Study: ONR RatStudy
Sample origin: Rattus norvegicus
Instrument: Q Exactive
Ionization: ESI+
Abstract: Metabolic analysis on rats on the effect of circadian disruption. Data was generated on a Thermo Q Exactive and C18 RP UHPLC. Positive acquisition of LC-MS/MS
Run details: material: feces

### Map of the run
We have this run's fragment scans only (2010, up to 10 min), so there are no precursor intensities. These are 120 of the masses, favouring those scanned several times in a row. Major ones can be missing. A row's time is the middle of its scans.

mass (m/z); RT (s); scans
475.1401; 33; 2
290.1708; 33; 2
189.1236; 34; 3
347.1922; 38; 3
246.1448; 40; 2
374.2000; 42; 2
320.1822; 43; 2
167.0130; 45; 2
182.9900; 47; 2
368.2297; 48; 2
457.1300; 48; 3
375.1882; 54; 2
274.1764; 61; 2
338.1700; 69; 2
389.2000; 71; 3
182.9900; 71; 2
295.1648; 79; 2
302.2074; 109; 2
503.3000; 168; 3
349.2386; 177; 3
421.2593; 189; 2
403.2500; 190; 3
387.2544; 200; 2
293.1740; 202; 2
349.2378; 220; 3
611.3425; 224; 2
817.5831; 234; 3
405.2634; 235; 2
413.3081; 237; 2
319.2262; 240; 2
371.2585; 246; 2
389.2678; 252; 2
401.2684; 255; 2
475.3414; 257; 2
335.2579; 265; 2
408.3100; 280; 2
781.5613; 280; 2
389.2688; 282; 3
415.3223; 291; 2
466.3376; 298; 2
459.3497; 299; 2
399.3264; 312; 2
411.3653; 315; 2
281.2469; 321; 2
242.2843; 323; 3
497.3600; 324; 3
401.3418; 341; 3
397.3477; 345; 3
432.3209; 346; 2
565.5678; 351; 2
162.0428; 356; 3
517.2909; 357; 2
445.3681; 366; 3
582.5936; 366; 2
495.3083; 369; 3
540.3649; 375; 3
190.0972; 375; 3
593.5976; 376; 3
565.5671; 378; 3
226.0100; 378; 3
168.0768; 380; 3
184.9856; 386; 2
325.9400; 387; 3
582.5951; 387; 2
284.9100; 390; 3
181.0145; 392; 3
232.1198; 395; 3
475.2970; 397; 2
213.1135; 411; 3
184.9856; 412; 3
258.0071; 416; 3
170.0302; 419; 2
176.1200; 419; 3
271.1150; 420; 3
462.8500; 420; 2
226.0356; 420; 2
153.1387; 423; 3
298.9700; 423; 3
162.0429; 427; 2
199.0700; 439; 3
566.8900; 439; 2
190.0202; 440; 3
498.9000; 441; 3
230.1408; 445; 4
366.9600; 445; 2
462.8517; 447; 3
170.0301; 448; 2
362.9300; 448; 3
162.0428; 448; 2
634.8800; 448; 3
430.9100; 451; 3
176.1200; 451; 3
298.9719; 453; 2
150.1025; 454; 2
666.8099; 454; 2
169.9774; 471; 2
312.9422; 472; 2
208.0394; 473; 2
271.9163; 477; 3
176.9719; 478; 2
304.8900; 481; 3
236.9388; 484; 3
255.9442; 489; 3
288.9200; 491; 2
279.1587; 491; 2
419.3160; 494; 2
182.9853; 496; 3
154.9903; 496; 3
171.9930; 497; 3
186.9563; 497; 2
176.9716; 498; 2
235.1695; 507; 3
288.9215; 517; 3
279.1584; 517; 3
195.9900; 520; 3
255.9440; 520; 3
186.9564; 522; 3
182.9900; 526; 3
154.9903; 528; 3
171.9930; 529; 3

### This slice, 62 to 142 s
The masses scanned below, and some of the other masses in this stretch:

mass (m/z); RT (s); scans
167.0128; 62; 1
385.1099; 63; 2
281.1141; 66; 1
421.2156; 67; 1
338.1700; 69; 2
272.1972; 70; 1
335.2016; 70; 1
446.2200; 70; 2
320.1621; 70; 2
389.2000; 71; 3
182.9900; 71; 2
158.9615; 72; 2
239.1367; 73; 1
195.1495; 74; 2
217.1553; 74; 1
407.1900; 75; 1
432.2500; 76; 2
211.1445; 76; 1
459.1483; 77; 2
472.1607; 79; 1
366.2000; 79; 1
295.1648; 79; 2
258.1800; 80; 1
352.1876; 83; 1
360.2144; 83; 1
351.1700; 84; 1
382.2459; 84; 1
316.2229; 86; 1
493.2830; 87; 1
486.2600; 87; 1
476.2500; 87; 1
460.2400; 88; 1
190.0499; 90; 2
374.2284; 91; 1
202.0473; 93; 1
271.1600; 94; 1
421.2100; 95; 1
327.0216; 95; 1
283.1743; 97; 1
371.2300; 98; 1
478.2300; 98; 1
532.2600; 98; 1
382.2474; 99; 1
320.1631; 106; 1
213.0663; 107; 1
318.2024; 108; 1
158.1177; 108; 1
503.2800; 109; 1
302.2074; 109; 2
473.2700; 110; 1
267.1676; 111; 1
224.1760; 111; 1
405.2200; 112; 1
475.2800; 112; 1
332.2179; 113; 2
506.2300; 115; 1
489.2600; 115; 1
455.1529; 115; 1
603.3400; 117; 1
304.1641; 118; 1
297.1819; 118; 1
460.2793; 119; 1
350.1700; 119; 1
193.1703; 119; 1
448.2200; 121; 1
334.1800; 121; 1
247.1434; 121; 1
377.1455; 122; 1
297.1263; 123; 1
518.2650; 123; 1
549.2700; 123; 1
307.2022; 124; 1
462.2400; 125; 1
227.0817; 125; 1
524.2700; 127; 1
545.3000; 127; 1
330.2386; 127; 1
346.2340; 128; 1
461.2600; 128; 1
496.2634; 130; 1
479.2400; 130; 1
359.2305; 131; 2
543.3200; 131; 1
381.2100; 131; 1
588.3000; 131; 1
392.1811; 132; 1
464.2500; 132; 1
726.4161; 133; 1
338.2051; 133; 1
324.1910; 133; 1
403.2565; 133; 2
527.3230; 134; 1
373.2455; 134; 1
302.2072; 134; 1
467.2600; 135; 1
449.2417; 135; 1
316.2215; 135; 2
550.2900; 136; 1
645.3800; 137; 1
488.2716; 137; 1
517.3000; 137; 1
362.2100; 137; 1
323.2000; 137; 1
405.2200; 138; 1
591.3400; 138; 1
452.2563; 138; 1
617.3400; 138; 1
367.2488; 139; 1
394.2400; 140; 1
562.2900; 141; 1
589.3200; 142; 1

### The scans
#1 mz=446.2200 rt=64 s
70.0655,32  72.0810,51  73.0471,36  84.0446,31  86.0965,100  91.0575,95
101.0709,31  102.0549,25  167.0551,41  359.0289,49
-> Small ions: 102.0549 C4H8NO2+, 101.0709 C4H9N2O+, 86.0965 C5H12N+, 84.0446 C4H6NO+, 72.0810 C4H10N+, 70.0655 C4H8N+.

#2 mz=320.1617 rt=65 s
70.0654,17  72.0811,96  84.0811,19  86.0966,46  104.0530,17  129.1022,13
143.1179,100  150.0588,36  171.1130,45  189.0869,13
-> C13H26N3O4S+; most likely C13H25N3O4S as [M+H]+. No structure assigned. (p = 0.98).
Fragment ions: 70.0654: C4H8N+ | 72.0811: C4H10N+ | 84.0811: C5H10N+ | 86.0966: C5H12N+ | 104.0530: C4H10NS+ | 129.1022: C6H13N2O+ | 143.1179: C7H15N2O+ | 150.0588: C5H12NO2S+ | 171.1130: C8H15N2O2+ | 189.0869: C7H13N2O4+
Ranked candidates for C13H25N3O4S [M+H]+: Val-Ala-Met, CSCCC(NC(=O)C(C)NC(=O)C(N)C(C)C)C(=O)O (0.28) | not listed (0.72)

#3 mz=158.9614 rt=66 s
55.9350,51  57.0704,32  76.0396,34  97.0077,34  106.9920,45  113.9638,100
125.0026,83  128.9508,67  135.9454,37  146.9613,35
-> Reads as salt cluster ion. (p = 0.80)

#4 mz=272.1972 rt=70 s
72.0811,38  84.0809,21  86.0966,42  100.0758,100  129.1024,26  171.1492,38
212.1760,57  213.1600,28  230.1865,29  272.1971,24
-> Tentatively N-[4-[3-acetamidopropyl(acetyl)amino]butyl]acetamide, CC(=O)NCCCCN(CCCNC(C)=O)C(C)=O (C13H25N3O3, [M+H]+). (p = 0.54). Class: Carboxylic acids and derivatives.
Fragment ions: 72.0811: C4H10N+ | 84.0809: C5H10N+ | 86.0966: C5H12N+ | 100.0758: C5H10NO+ | 129.1024: C6H13N2O+ | 171.1492: C9H19N2O+ | 212.1760: C11H22N3O+ (loss of C2H4O2) | 213.1600: C11H21N2O2+ (loss of C2H5NO) | 230.1865: C11H24N3O2+ (loss of C2H2O) | 272.1971: C13H26N3O3+ precursor
Ranked candidates for C13H25N3O3 [M+H]+: N-[4-[3-acetamidopropyl(acetyl)amino]butyl]acetamide, CC(=O)NCCCCN(CCCNC(C)=O)C(C)=O (0.54) | not listed (0.46)

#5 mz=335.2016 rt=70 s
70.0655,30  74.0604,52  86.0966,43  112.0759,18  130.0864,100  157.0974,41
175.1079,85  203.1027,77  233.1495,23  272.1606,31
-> Small ions: 86.0966 C5H12N+, 74.0604 C3H8NO+, 70.0655 C4H8N+.

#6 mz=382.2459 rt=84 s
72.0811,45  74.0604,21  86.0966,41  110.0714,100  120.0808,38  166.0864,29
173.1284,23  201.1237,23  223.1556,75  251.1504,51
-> [M+H]+ of C18H31N5O4; a weak lead is CCC(C)C(NC(=O)C(Cc1cnc[nH]1)NC(=O)C(N)CC(C)C)C(=O)O or something close to it. (p = 0.52). Class: Polypeptides.
Fragment ions: 72.0811: C4H10N+ | 74.0604: C3H8NO+ | 86.0966: C5H12N+ | 110.0714: C5H8N3+ | 120.0808: C8H10N+ | 166.0864: C9H12NO2+ | 173.1284: C8H17N2O2+ | 201.1237: C9H17N2O3+ | 223.1556: C11H19N4O+ | 251.1504: C12H19N4O2+

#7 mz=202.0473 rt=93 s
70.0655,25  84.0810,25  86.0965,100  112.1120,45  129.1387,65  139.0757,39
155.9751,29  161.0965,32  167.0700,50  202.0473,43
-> Unknown.

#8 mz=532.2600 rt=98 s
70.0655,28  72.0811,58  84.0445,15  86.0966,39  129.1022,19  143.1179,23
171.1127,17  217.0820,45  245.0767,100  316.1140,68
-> Tentative composition C22H38N5O10+. (p = 0.54).
Fragment ions: 70.0655: C4H8N+ | 72.0811: C4H10N+ | 84.0445: C4H6NO+ | 86.0966: C5H12N+ | 129.1022: C6H13N2O+ | 143.1179: C7H15N2O+ | 171.1127: C8H15N2O2+ | 217.0820: C8H13N2O5+ | 245.0767: C9H13N2O6+ | 316.1140: C12H18N3O7+
Ranked candidates for C22H37N5O10 [M+H]+: CC(N)C(=O)NC(C(=O)NC(CCC(=O)O)C(=O)NC(CC(=O)O)C(=O)NC(C(=O)O)C(C)C)C(C)C (in silico) (0.05) | CCC(C)C(NC(=O)C(CCC(=O)O)NC(=O)CN)C(=O)NC(CC(=O)O)C(=O)NC(C(=O)O)C(C)C (0.05) | CC(C)CC(N)C(=O)NC(CCC(=O)O)C(=O)NC(C(=O)NC(CC(=O)O)C(=O)NCC(=O)O)C(C)C (0.04) | not listed (0.86)

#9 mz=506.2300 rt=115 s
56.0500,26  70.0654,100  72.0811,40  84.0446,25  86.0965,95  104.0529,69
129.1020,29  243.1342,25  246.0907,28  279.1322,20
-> Small ions: 86.0965 C5H12N+, 84.0446 C4H6NO+, 72.0811 C4H10N+, 70.0654 C4H8N+, 56.0500 C3H6N+.

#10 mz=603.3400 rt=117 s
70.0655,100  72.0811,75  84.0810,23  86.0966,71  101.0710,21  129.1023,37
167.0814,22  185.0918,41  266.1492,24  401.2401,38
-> Small ions: 101.0710 C4H9N2O+, 86.0966 C5H12N+, 84.0810 C5H10N+, 72.0811 C4H10N+, 70.0655 C4H8N+.

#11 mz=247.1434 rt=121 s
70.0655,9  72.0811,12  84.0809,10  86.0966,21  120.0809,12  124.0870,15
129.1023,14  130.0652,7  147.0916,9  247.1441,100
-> Composition C14H19N2O2+; not identified further. A better scan would help confirm this. (p = 0.92).
Fragment ions: 70.0655: C4H8N+ | 72.0811: C4H10N+ | 84.0809: C5H10N+ | 86.0966: C5H12N+ | 120.0809: C8H10N+ | 129.1023: C6H13N2O+ | 130.0652: C9H8N+ | 147.0916: C9H11N2+ | 247.1441: C14H19N2O2+ precursor

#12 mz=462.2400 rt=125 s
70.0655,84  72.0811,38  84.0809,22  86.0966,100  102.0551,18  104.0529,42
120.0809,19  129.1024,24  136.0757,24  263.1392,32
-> Small ions: 120.0809 C8H10N+, 102.0551 C4H8NO2+, 86.0966 C5H12N+, 84.0809 C5H10N+, 72.0811 C4H10N+, 70.0655 C4H8N+.

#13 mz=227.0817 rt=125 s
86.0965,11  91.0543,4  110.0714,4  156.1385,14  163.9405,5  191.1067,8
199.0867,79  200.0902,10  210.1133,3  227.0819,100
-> C13H11N2O2+; most likely C13H10N2O2 as [M+H]+. No structure assigned. (p = 0.77).
Fragment ions: 91.0543: C7H7+ | 199.0867: C12H11N2O+ (loss of CO) | 227.0819: C13H11N2O2+ precursor

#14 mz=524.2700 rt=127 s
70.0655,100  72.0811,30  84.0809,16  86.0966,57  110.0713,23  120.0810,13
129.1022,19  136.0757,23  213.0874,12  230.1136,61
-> Small ions: 120.0810 C8H10N+, 86.0966 C5H12N+, 84.0809 C5H10N+, 72.0811 C4H10N+, 70.0655 C4H8N+.

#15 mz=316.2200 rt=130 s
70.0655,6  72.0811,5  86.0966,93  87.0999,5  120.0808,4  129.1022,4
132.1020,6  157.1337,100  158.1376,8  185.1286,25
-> Small ions: 86.0966 C5H12N+, 70.0655 C4H8N+.

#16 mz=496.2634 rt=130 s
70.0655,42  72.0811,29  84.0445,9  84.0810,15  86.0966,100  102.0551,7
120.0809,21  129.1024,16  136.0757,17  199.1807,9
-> Small ions: 120.0809 C8H10N+, 102.0551 C4H8NO2+, 86.0966 C5H12N+, 84.0810 C5H10N+, 84.0445 C4H6NO+, 72.0811 C4H10N+, 70.0655 C4H8N+.

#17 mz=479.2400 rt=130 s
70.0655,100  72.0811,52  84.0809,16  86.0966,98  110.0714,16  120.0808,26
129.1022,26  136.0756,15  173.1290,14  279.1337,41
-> Small ions: 120.0808 C8H10N+, 86.0966 C5H12N+, 84.0809 C5H10N+, 72.0811 C4H10N+, 70.0655 C4H8N+.

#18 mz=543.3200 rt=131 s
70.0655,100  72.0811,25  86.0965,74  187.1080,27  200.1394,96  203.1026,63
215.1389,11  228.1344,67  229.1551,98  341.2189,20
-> Small ions: 86.0965 C5H12N+, 72.0811 C4H10N+, 70.0655 C4H8N+.

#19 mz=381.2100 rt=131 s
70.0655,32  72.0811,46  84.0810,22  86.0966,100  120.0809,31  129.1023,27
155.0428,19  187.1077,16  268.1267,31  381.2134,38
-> C16H30N4NaO5+; most likely C16H30N4O5 as [M+Na]+. No structure assigned. (p = 0.90).
Fragment ions: 70.0655: C4H8N+ | 72.0811: C4H10N+ | 84.0810: C5H10N+ | 86.0966: C5H12N+ | 120.0809: C8H10N+ | 129.1023: C6H13N2O+ | 155.0428: C4H8N2NaO3+ | 187.1077: C8H15N2O3+ | 268.1267: C10H19N3NaO4+ | 381.2134: C16H30N4NaO5+ precursor

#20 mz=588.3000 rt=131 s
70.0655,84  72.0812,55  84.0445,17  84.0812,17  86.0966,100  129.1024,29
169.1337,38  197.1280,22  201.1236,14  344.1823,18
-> Small ions: 86.0966 C5H12N+, 84.0812 C5H10N+, 84.0445 C4H6NO+, 72.0812 C4H10N+, 70.0655 C4H8N+.

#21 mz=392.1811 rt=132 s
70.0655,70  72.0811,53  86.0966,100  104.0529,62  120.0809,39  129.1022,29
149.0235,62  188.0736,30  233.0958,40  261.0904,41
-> Tentative composition C19H26N3O6+. This ion alone may not settle the call. (p = 0.59).
Fragment ions: 70.0655: C4H8N+ | 72.0811: C4H10N+ | 86.0966: C5H12N+ | 120.0809: C8H10N+ | 129.1022: C6H13N2O+ | 149.0235: C8H5O3+ | 233.0958: C17H13O+ | 261.0904: C18H13O2+

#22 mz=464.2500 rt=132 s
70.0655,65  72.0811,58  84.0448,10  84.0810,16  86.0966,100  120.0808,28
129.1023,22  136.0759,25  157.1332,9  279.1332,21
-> Tentative composition C22H34N5O6+. This spectrum alone may not be enough to confirm it. (p = 0.62).
Fragment ions: 70.0655: C4H8N+ | 72.0811: C4H10N+ | 84.0448: C4H6NO+ | 84.0810: C5H10N+ | 86.0966: C5H12N+ | 120.0808: C8H10N+ | 129.1023: C6H13N2O+ | 136.0759: C8H10NO+ | 157.1332: C8H17N2O+ | 279.1332: C14H19N2O4+
Ranked candidates for C22H33N5O6 [M+H]+: NCC(=O)N1CCCC1C(=O)N1CCCC1C(=O)N1CCCC1C(=O)N1CCCC1C(=O)O (0.39) | not listed (0.61)

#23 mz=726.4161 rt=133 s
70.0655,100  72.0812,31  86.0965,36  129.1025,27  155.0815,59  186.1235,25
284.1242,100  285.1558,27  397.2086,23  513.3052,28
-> Small ions: 86.0965 C5H12N+, 72.0812 C4H10N+, 70.0655 C4H8N+.

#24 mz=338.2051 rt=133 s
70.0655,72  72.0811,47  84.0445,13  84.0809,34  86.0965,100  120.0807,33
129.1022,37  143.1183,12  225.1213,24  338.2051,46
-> C15H29N3NaO4+; most likely C15H29N3O4 as [M+Na]+. No structure assigned. (p = 0.84).
Fragment ions: 70.0655: C4H8N+ | 72.0811: C4H10N+ | 84.0445: C4H6NO+ | 84.0809: C5H10N+ | 86.0965: C5H12N+ | 120.0807: C8H10N+ | 129.1022: C6H13N2O+ | 143.1183: C7H15N2O+ | 225.1213: C9H18N2NaO3+ | 338.2051: C15H29N3NaO4+ precursor

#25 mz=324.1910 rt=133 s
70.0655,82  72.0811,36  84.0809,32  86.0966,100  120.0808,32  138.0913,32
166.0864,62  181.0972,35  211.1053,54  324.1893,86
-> Tentative composition C14H27N3NaO4+. (p = 0.55).
Fragment ions: 70.0655: C4H8N+ | 72.0811: C4H10N+ | 84.0809: C5H10N+ | 86.0966: C5H12N+ | 120.0808: C8H10N+ | 138.0913: C8H12NO+ | 166.0864: C9H12NO2+ | 181.0972: C9H13N2O2+ | 211.1053: C8H16N2NaO3+ | 324.1893: C14H27N3NaO4+ precursor

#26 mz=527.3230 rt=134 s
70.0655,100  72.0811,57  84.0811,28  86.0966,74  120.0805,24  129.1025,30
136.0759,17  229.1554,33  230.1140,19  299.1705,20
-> C24H43N6O7+; most likely C24H42N6O7 as [M+H]+. No structure assigned. (p = 0.73).
Fragment ions: 70.0655: C4H8N+ | 72.0811: C4H10N+ | 84.0811: C5H10N+ | 86.0966: C5H12N+ | 120.0805: C8H10N+ | 129.1025: C6H13N2O+ | 136.0759: C8H10NO+ | 229.1554: C11H21N2O3+ | 230.1140: C9H16N3O4+ | 299.1705: C13H23N4O4+

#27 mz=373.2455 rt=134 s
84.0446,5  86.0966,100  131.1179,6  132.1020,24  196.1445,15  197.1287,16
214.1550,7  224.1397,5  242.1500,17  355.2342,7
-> [M+H]+ of C17H32N4O5; a weak lead is Gln-Leu-Ile, CCC(C)C(NC(=O)C(CC(C)C)NC(=O)C(N)CCC(N)=O)C(=O)O or something close to it. (p = 0.51). Class: Carboxylic acids and derivatives.
Fragment ions: 84.0446: C4H6NO+ | 86.0966: C5H12N+ | 131.1179: C6H15N2O+ | 132.1020: C6H14NO2+ | 196.1445: C10H18N3O+ | 197.1287: C10H17N2O2+ | 214.1550: C10H20N3O2+ | 224.1397: C11H18N3O2+ | 242.1500: C11H20N3O3+ | 355.2342: C17H31N4O4+ (loss of H2O)

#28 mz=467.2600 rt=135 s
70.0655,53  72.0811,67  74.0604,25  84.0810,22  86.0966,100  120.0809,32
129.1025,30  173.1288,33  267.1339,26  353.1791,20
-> Tentative composition C21H35N6O6+. This spectrum alone may not be enough to confirm it. (p = 0.64).
Fragment ions: 70.0655: C4H8N+ | 72.0811: C4H10N+ | 74.0604: C3H8NO+ | 84.0810: C5H10N+ | 86.0966: C5H12N+ | 120.0809: C8H10N+ | 129.1025: C6H13N2O+ | 173.1288: C8H17N2O2+ | 267.1339: C13H19N2O4+

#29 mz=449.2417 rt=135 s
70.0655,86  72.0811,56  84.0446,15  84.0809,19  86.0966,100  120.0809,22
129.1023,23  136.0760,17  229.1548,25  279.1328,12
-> Tentative composition C22H33N4O6+. (p = 0.56).
Fragment ions: 70.0655: C4H8N+ | 72.0811: C4H10N+ | 84.0446: C4H6NO+ | 84.0809: C5H10N+ | 86.0966: C5H12N+ | 120.0809: C8H10N+ | 129.1023: C6H13N2O+ | 136.0760: C8H10NO+ | 229.1548: C11H21N2O3+ | 279.1328: C14H19N2O4+

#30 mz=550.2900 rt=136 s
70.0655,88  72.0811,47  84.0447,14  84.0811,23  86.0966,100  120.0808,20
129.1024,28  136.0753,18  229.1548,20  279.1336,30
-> Small ions: 120.0808 C8H10N+, 86.0966 C5H12N+, 84.0811 C5H10N+, 84.0447 C4H6NO+, 72.0811 C4H10N+, 70.0655 C4H8N+.

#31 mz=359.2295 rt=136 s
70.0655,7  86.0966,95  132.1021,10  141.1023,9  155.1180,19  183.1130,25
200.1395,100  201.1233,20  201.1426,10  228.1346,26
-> Elutes with scan 19, and together they fit one molecule, C16H30N4O5, as [M+Na]+ there and [M+H]+ here. [M+H]+ of C16H30N4O5; a weak lead is Asn-Leu-Ile, CCC(C)C(NC(=O)C(CC(C)C)NC(=O)C(N)CC(N)=O)C(=O)O or something close to it. (p = 0.52). Class: Polypeptides.
Fragment ions: 70.0655: C4H8N+ | 86.0966: C5H12N+ | 132.1021: C6H14NO2+ | 141.1023: C7H13N2O+ | 155.1180: C8H15N2O+ | 183.1130: C9H15N2O2+ | 200.1395: C9H18N3O2+ | 201.1233: C9H17N2O3+ | 228.1346: C10H18N3O3+

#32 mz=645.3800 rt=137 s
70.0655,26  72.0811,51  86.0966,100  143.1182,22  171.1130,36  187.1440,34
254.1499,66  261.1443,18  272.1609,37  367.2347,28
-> C29H53N6O10+; most likely C29H52N6O10 as [M+H]+. No structure assigned. (p = 0.77).
Fragment ions: 70.0655: C4H8N+ | 72.0811: C4H10N+ | 86.0966: C5H12N+ | 143.1182: C7H15N2O+ | 171.1130: C8H15N2O2+ | 187.1440: C9H19N2O2+ | 254.1499: C12H20N3O3+ | 272.1609: C12H22N3O4+

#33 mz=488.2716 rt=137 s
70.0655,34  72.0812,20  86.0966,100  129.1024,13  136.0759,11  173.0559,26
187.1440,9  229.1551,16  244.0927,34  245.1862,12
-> Tentative composition C21H38N5O8+. (p = 0.61).
Fragment ions: 70.0655: C4H8N+ | 72.0812: C4H10N+ | 86.0966: C5H12N+ | 129.1024: C6H13N2O+ | 136.0759: C8H10NO+ | 173.0559: C6H9N2O4+ | 187.1440: C9H19N2O2+ | 229.1551: C11H21N2O3+ | 244.0927: C9H14N3O5+ | 245.1862: C12H25N2O3+

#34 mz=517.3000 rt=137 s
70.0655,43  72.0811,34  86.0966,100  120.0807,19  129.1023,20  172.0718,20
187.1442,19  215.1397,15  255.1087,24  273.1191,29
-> Small ions: 120.0807 C8H10N+, 86.0966 C5H12N+, 72.0811 C4H10N+, 70.0655 C4H8N+.

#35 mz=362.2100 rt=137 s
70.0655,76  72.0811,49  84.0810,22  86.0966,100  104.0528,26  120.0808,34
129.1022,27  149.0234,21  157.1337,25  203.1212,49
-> Small ions: 120.0808 C8H10N+, 86.0966 C5H12N+, 84.0810 C5H10N+, 72.0811 C4H10N+, 70.0655 C4H8N+. Candidate ion formulas, none certain: C16H32N3O4S+, score 0.10.

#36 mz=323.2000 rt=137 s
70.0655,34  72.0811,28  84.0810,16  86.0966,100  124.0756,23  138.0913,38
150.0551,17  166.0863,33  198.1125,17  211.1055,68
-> Small ions: 86.0966 C5H12N+, 84.0810 C5H10N+, 72.0811 C4H10N+, 70.0655 C4H8N+.

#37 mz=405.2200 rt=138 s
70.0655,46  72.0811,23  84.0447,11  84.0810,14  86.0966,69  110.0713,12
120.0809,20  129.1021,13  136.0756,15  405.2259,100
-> Tentative composition C18H33N2O8+. A better scan would help confirm this. (p = 0.58).
Fragment ions: 70.0655: C4H8N+ | 72.0811: C4H10N+ | 84.0447: C4H6NO+ | 84.0810: C5H10N+ | 86.0966: C5H12N+ | 120.0809: C8H10N+ | 129.1021: C6H13N2O+ | 136.0756: C8H10NO+ | 405.2259: C18H33N2O8+ precursor

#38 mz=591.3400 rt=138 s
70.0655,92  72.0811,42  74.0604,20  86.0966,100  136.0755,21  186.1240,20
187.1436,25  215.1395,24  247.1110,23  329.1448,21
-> Small ions: 86.0966 C5H12N+, 74.0604 C3H8NO+, 72.0811 C4H10N+, 70.0655 C4H8N+.

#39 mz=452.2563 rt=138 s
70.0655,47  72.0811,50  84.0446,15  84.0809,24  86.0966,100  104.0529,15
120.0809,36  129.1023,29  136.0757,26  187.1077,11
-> Small ions: 120.0809 C8H10N+, 86.0966 C5H12N+, 84.0809 C5H10N+, 84.0446 C4H6NO+, 72.0811 C4H10N+, 70.0655 C4H8N+.

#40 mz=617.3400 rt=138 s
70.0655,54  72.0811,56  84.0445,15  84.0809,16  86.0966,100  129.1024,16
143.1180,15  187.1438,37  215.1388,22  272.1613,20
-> Small ions: 86.0966 C5H12N+, 84.0809 C5H10N+, 84.0445 C4H6NO+, 72.0811 C4H10N+, 70.0655 C4H8N+.

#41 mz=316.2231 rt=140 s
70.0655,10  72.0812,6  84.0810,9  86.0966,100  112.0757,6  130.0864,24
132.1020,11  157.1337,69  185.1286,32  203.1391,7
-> Elutes with scan 24, and together they fit one molecule, C15H29N3O4, as [M+Na]+ there and [M+H]+ here. The ion is then C15H30N3O4+.
Fragment ions: 70.0655: C4H8N+ | 72.0812: C4H10N+ | 84.0810: C5H10N+ | 86.0966: C5H12N+ | 112.0757: C6H10NO+ | 130.0864: C6H12NO2+ | 132.1020: C6H14NO2+ | 157.1337: C8H17N2O+ | 185.1286: C9H17N2O2+ | 203.1391: C9H19N2O3+

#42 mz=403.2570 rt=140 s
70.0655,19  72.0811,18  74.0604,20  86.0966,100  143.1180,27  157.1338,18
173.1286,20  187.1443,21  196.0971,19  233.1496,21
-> C18H35N4O6+; most likely C18H34N4O6 as [M+H]+. No structure assigned. (p = 0.99).
Fragment ions: 70.0655: C4H8N+ | 72.0811: C4H10N+ | 74.0604: C3H8NO+ | 86.0966: C5H12N+ | 143.1180: C7H15N2O+ | 157.1338: C8H17N2O+ | 173.1286: C8H17N2O2+ | 187.1443: C9H19N2O2+ | 196.0971: C10H14NO3+ | 233.1496: C10H21N2O4+

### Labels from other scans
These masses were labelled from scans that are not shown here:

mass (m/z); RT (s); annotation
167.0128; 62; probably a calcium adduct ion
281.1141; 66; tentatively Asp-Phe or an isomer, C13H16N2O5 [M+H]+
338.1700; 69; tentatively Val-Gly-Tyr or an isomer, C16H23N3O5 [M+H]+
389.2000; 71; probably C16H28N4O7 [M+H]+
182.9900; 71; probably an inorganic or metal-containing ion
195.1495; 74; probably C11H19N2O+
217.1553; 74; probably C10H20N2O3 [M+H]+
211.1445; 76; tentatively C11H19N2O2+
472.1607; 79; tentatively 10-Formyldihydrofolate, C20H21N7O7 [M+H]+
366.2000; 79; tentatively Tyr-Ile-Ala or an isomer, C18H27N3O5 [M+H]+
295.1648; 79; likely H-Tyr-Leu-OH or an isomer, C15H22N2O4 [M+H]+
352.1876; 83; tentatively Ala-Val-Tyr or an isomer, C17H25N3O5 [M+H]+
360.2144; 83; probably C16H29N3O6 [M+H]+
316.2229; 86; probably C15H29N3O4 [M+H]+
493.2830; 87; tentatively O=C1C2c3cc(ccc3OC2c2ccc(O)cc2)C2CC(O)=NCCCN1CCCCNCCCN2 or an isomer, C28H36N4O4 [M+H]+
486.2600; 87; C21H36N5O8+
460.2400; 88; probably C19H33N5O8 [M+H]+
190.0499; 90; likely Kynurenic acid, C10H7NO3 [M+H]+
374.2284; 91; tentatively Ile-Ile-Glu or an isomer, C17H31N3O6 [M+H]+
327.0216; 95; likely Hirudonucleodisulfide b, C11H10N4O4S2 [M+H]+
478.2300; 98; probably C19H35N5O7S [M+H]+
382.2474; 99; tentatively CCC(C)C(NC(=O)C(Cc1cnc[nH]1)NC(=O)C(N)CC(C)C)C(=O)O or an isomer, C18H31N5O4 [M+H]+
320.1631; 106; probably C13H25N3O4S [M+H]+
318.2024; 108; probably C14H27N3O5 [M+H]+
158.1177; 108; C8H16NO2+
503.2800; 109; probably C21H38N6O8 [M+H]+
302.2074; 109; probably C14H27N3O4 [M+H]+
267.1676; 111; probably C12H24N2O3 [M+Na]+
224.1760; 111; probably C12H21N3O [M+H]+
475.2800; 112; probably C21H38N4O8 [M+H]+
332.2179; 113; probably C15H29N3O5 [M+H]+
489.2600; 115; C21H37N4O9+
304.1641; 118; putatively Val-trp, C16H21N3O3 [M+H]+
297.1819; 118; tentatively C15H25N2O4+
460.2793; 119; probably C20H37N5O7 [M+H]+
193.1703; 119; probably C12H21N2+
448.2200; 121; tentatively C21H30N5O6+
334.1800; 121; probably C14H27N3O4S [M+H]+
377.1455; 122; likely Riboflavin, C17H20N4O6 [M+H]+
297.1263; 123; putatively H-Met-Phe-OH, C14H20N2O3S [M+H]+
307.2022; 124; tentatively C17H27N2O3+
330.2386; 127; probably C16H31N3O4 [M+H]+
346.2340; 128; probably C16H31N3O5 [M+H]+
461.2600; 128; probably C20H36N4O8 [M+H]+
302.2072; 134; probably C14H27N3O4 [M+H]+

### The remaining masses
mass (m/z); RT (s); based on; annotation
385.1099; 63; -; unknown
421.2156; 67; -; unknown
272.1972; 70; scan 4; tentatively N-[4-[3-acetamidopropyl(acetyl)amino]butyl]acetamide, C13H25N3O3 [M+H]+
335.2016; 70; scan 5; unknown
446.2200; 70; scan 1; unknown
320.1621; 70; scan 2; probably C13H25N3O4S [M+H]+
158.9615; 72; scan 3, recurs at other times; probably a salt cluster ion (perhaps background, or a peak's tail)
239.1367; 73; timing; probably [M+Na]+ of the molecule that gives 217.1553 (C10H20N2O3)
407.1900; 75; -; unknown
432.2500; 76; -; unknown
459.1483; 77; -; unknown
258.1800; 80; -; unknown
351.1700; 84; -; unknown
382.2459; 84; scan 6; tentatively CCC(C)C(NC(=O)C(Cc1cnc[nH]1)NC(=O)C(N)CC(C)C)C(=O)O or an isomer, C18H31N5O4 [M+H]+
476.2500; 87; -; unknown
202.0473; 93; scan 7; unknown
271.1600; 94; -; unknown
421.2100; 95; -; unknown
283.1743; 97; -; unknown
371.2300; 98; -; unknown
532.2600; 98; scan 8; tentatively C22H38N5O10+
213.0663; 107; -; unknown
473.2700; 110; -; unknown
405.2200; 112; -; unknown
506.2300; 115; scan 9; unknown
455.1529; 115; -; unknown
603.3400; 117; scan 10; unknown
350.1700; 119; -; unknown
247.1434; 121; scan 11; probably C14H19N2O2+
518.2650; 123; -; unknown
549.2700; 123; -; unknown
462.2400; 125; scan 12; unknown
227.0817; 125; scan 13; probably C13H10N2O2 [M+H]+
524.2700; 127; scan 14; unknown
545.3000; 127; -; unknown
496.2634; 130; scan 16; unknown
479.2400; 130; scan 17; unknown
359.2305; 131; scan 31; tentatively Asn-Leu-Ile or an isomer, C16H30N4O5 [M+H]+
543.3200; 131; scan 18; unknown
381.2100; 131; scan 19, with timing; probably [M+Na]+ of the molecule that gives 359.2305 (tentatively Asn-Leu-Ile or an isomer)
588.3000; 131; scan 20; unknown
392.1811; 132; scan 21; tentatively C19H26N3O6+
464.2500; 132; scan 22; tentatively C22H34N5O6+
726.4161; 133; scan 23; unknown
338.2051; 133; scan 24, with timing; probably [M+Na]+ of the molecule that gives 316.2215 (C15H29N3O4)
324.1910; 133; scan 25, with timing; probably [M+Na]+ of the molecule that gives 302.2072 (C14H27N3O4)
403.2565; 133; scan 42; probably C18H34N4O6 [M+H]+
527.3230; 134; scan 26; probably C24H42N6O7 [M+H]+
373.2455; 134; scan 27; tentatively Gln-Leu-Ile or an isomer, C17H32N4O5 [M+H]+
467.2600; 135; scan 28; tentatively C21H35N6O6+
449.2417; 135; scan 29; tentatively C22H33N4O6+
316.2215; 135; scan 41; probably C15H29N3O4 [M+H]+
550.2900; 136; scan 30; unknown
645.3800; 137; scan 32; probably C29H52N6O10 [M+H]+
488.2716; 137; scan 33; tentatively C21H38N5O8+
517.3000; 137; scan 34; unknown
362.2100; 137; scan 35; unknown
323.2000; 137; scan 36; unknown
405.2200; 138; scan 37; tentatively C18H33N2O8+
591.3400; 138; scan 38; unknown
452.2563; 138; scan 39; unknown
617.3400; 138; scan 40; unknown
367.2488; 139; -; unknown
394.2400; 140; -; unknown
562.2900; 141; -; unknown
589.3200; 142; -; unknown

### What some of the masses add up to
- At 74 s, 2 masses probably come from one molecule, C10H20N2O3: 217.1553 [M+H]+ and 239.1367 [M+Na]+.
- At 131 s, 2 masses probably come from one molecule, tentatively Asn-Leu-Ile or an isomer (C16H30N4O5): 359.2305 [M+H]+ and 381.2100 [M+Na]+.
- At 134 s, 2 masses probably come from one molecule, C14H27N3O4: 302.2072 [M+H]+ and 324.1910 [M+Na]+.
- At 135 s, 2 masses probably come from one molecule, C15H29N3O4: 316.2215 [M+H]+ and 338.2051 [M+Na]+.